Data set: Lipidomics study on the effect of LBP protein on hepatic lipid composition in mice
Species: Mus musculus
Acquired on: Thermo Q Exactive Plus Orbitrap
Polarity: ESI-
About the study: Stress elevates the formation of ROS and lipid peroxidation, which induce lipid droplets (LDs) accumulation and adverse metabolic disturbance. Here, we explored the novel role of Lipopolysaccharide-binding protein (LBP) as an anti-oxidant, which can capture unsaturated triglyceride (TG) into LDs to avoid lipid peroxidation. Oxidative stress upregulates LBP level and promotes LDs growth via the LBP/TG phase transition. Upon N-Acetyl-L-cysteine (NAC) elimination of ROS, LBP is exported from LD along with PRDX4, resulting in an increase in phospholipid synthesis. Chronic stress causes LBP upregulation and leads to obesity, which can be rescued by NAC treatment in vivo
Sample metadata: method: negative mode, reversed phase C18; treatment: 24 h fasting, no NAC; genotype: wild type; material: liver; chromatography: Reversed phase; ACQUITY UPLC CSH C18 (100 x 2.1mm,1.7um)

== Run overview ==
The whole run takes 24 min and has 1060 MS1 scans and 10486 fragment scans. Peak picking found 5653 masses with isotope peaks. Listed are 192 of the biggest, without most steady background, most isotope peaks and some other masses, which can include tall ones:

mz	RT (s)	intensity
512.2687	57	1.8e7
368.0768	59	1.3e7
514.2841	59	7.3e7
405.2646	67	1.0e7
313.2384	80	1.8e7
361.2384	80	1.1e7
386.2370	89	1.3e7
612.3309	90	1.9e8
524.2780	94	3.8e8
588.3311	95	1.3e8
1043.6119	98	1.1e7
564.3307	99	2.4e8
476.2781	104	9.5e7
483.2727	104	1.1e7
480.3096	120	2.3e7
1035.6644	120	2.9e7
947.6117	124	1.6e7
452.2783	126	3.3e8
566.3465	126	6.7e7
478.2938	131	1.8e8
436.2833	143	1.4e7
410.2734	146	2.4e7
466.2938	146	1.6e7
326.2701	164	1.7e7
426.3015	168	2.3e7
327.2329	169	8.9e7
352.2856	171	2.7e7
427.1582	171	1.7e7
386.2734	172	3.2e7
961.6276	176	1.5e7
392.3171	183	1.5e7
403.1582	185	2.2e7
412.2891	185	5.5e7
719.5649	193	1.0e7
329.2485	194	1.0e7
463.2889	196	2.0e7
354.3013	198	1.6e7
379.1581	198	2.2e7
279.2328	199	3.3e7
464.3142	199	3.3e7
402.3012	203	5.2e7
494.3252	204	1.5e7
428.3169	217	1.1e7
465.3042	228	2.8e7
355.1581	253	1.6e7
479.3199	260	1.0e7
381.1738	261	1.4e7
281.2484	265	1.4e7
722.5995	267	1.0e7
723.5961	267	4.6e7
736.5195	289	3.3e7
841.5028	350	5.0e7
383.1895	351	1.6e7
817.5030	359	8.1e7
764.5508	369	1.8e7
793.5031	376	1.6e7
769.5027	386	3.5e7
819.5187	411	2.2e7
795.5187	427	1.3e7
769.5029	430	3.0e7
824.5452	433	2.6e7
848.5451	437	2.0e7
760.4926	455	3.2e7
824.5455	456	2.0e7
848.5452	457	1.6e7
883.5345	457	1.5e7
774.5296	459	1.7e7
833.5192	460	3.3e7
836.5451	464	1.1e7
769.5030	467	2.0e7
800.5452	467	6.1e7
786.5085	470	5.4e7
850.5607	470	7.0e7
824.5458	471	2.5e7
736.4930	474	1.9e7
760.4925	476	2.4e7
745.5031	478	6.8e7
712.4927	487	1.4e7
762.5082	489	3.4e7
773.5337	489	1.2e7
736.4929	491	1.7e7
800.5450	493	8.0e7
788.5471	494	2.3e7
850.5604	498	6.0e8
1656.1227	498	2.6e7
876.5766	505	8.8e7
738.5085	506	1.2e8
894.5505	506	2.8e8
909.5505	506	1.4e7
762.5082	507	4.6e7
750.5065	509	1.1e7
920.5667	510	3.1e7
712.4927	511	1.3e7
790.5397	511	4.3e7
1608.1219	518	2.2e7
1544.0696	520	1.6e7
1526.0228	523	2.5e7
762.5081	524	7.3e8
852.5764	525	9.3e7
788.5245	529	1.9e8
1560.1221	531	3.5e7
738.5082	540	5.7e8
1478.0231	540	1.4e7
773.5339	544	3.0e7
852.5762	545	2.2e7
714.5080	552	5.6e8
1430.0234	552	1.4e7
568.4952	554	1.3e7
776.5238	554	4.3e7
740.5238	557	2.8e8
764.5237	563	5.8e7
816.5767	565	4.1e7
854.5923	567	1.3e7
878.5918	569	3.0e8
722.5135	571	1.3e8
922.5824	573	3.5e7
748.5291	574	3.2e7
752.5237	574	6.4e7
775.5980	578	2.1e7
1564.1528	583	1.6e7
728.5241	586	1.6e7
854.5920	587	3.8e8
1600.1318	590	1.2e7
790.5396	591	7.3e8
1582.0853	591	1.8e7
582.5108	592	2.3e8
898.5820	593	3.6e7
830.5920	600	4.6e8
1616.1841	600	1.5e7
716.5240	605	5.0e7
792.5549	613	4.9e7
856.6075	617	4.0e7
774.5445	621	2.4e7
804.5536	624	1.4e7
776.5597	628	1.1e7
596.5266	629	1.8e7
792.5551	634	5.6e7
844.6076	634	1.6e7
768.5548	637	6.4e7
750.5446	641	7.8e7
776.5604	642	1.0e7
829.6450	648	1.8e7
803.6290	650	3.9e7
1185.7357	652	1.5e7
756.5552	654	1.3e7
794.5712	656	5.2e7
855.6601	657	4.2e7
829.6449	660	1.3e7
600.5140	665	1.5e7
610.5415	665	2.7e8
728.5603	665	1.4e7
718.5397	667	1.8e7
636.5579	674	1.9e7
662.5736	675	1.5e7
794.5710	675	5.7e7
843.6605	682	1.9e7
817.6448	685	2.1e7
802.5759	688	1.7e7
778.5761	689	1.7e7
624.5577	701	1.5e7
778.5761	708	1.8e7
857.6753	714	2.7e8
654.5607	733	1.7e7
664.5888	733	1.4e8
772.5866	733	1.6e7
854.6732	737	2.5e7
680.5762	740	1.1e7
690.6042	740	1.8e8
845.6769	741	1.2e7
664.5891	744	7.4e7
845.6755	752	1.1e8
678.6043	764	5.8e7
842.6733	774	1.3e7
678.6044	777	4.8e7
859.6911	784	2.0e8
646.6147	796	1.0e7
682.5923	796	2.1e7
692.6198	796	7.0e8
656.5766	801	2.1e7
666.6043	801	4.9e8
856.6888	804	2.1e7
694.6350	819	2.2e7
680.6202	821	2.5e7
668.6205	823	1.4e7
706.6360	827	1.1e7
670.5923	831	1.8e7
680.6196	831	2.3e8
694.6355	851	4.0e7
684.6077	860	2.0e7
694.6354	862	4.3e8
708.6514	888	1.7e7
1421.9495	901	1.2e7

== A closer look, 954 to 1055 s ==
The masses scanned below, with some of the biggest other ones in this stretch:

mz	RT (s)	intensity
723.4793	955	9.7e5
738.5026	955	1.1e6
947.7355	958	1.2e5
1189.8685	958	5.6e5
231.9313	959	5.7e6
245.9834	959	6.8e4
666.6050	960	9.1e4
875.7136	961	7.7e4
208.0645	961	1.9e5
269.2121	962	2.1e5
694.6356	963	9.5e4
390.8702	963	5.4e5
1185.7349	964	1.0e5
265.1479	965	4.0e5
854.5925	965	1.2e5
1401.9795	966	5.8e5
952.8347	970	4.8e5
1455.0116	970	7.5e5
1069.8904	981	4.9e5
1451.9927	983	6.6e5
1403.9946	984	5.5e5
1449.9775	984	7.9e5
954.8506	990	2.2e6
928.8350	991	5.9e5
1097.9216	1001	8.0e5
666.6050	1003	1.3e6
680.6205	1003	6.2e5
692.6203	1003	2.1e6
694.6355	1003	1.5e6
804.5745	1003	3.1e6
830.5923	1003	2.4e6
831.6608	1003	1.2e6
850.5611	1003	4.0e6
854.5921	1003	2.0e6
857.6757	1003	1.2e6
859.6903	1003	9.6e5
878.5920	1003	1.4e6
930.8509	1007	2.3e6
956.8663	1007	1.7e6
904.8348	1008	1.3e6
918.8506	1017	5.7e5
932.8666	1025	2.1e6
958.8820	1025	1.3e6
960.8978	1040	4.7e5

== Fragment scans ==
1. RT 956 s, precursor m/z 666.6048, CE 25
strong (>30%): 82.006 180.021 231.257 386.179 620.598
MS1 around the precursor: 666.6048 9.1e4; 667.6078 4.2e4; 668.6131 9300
Composition C41H80NO5-; not identified further. Class: Sphingolipids.
Peak assignments: 620.598 C40H78NO3- (loss of CH2O2); 82.006 C4H2O2-•

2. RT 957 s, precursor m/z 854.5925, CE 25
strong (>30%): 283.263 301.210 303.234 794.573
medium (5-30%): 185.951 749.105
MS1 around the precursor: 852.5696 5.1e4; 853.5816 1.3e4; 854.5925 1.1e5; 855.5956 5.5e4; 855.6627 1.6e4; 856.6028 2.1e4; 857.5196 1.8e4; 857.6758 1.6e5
phosphatidylcholine; PC 18:0_20:4; C46H84NO8P; [M+HCOO]-.
Peak assignments: 283.263 C18H35O2-

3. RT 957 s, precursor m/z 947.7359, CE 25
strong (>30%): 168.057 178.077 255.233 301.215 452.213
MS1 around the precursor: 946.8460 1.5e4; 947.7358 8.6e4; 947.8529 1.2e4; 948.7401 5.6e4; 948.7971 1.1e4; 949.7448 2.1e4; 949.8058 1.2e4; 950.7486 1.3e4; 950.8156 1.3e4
Best ion formula, uncertain: C60H99O8-.

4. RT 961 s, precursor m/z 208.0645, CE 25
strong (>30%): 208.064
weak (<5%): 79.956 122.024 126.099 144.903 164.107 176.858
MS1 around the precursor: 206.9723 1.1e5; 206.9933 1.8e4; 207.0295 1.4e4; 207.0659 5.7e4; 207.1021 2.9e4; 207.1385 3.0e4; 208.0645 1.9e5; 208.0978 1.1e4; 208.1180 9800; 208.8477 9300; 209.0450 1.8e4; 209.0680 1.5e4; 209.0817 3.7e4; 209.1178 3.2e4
Best ion formula, uncertain: C7H14NO4S-. This scan alone may not settle the call.

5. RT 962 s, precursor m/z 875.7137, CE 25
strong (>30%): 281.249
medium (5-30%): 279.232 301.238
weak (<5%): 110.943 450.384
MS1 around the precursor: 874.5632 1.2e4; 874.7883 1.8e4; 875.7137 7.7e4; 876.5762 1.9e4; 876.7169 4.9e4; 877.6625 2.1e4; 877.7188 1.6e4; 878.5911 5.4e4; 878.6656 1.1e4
Composition C57H95O6-; not identified further. Class: Glycerolipids.
Peak assignments: 301.238 C17H33O4-; 281.249 C18H33O2-; 279.232 C18H31O2-

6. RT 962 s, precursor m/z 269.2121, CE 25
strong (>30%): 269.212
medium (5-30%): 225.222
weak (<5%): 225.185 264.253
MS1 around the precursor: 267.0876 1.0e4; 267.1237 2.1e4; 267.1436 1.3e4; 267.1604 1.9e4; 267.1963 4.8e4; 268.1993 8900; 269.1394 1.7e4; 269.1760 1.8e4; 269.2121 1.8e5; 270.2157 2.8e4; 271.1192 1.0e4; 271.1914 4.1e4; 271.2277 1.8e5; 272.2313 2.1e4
Composition C16H29O3-; not identified further.
Peak assignments: 269.212 C16H29O3- (precursor); 225.222 C15H29O- (loss of CO2); 225.185 C14H25O2- (loss of C2H4O)

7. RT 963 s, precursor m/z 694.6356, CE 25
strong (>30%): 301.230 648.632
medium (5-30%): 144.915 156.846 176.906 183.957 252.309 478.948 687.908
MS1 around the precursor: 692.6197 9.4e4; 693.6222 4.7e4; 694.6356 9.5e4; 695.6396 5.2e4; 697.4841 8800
Composition C43H84NO5-; not identified further. Some main peaks are unassigned, so the spectrum may be mixed.

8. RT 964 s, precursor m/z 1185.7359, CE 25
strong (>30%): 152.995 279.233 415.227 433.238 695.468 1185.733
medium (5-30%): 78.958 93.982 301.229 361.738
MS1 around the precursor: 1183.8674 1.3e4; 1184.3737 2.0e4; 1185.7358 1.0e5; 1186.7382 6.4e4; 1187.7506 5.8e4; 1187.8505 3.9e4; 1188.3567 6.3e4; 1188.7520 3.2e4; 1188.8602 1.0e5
Ion C63H111O16P2-, likely [M-H]- of C63H112O16P2; structure open. Class: Glycerophospholipids.
Peak assignments: 1185.733 C63H111O16P2- (precursor); 433.238 C28H33O4-; 415.227 C28H31O3-; 279.233 C18H31O2-; 152.995 C3H6O5P-
Structure candidates for C63H112O16P2 [M-H]-, most likely first: CCCCCC=CCC=CCCCCCCCC(=O)OCC(O)COP(=O)(O)OCC(O)COP(=O)(O)OCC(COC(=O)CCCCCCCC=CCC=CCCCCC)OC(=O)CCCCCCCC=CCC=CCCCCC 0.43; 1,2,2'-trilinoleoyl-,1'-monolysocardiolipin, CCCCCC=CCC=CCCCCCCCC(=O)OCC(COP(=O)(O)OCC(O)COP(=O)(O)OCC(CO)OC(=O)CCCCCCCC=CCC=CCCCCC)OC(=O)CCCCCCCC=CCC=CCCCCC 0.15; none of these 0.42

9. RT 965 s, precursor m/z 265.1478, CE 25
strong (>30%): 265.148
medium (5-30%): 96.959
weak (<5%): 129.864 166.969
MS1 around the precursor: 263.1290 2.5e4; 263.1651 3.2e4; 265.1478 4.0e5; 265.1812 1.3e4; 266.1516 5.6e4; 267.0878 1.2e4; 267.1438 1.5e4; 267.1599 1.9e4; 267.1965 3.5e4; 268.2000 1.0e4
Best ion formula, uncertain: C12H25O4S-.

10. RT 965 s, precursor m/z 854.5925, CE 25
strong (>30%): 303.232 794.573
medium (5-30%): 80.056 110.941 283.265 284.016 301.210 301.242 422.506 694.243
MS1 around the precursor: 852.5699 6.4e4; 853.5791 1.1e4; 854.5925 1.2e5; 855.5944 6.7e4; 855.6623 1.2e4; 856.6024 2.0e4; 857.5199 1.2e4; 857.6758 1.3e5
phosphatidylcholine; PC 18:0_20:4; C46H84NO8P; [M+HCOO]-. Chain lengths come from the fragments; sn-positions and double-bond positions are open.
Peak assignments: 303.232 C20H31O2-; 301.242 C20H31NO-•; 283.265 C18H35O2-

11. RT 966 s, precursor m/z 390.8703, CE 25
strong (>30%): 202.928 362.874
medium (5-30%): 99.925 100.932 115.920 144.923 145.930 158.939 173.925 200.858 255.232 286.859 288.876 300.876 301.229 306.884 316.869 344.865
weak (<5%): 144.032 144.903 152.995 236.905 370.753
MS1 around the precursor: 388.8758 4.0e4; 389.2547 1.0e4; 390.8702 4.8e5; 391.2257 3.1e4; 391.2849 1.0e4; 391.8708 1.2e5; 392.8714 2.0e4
Likely inorganic or metal-containing ion.

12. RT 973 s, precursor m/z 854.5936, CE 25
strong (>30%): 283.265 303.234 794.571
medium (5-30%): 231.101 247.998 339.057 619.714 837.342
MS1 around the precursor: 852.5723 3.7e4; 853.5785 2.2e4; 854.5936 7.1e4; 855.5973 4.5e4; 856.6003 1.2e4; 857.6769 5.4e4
The fragments point to phosphatidylcholine: PC 18:0_20:4, C46H84NO8P, [M+HCOO]-. Double-bond positions are not determined.
Peak assignments: 794.571 C45H81NO8P- (loss of C2H4O2); 283.265 C18H35O2-; 231.101 C14H15O3-

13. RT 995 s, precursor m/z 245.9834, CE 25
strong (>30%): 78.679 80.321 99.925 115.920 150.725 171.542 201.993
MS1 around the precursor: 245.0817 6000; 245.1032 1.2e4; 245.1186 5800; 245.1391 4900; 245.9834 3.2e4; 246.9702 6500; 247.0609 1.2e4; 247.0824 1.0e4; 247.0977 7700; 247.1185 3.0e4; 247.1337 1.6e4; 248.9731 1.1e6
Likely inorganic or metal-containing ion.

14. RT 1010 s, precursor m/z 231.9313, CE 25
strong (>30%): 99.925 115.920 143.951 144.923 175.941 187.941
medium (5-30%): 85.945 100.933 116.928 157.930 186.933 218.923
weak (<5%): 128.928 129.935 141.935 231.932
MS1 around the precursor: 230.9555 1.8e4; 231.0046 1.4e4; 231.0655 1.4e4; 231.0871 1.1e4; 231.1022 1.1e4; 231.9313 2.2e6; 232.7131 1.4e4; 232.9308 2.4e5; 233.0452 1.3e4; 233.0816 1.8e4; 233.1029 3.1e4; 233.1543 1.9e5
Likely inorganic or metal-containing ion.

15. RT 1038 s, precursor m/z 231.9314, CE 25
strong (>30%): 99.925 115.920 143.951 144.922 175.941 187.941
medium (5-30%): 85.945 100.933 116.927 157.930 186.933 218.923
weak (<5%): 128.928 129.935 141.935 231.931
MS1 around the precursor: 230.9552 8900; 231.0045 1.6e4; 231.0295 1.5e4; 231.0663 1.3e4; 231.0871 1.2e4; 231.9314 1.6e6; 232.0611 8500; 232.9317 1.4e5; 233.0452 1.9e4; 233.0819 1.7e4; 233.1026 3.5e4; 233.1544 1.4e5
Likely inorganic or metal-containing ion.

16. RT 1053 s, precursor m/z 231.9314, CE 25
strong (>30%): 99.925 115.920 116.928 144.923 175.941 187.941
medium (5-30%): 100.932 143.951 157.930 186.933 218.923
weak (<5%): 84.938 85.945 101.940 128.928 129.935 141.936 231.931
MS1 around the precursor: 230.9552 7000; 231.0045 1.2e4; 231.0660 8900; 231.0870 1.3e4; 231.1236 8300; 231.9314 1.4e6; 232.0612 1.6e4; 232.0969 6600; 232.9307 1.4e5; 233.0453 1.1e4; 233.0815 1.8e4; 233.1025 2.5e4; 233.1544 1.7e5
Likely inorganic or metal-containing ion.

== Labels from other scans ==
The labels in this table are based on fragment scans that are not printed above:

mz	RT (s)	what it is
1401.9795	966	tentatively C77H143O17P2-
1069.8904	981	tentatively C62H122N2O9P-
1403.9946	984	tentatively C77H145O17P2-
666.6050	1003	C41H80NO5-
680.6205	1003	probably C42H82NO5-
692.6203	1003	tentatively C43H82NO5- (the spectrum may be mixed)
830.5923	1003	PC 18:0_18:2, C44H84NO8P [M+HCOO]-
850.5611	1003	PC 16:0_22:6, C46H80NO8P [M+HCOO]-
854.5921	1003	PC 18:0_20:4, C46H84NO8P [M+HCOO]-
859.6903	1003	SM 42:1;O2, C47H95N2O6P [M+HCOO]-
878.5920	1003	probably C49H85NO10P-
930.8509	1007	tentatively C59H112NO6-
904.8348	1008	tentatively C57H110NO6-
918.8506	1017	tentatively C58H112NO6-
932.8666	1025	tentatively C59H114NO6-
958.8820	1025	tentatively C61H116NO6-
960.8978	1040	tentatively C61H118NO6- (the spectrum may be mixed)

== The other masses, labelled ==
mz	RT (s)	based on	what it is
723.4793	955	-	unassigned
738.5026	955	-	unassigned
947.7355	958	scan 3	tentatively C60H99O8-
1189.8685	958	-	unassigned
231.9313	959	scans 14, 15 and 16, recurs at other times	probably an inorganic or metal-containing ion (perhaps background, or a peak's tail)
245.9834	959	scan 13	probably an inorganic or metal-containing ion
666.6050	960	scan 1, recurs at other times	C41H80NO5- (perhaps background, or a peak's tail)
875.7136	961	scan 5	C57H95O6-
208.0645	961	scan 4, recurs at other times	tentatively C7H14NO4S- (perhaps background, or a peak's tail)
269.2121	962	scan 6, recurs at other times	C16H29O3- (perhaps background, or a peak's tail)
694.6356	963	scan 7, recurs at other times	probably C43H84NO5- (the spectrum may be mixed) (perhaps background, or a peak's tail)
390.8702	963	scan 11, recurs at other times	probably an inorganic or metal-containing ion (perhaps background, or a peak's tail)
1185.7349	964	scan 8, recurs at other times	probably C63H112O16P2 [M-H]- (perhaps background, or a peak's tail)
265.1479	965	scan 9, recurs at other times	tentatively C12H25O4S- (perhaps background, or a peak's tail)
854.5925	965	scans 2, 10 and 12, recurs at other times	PC 18:0_20:4, C46H84NO8P [M+HCOO]- (perhaps background, or a peak's tail)
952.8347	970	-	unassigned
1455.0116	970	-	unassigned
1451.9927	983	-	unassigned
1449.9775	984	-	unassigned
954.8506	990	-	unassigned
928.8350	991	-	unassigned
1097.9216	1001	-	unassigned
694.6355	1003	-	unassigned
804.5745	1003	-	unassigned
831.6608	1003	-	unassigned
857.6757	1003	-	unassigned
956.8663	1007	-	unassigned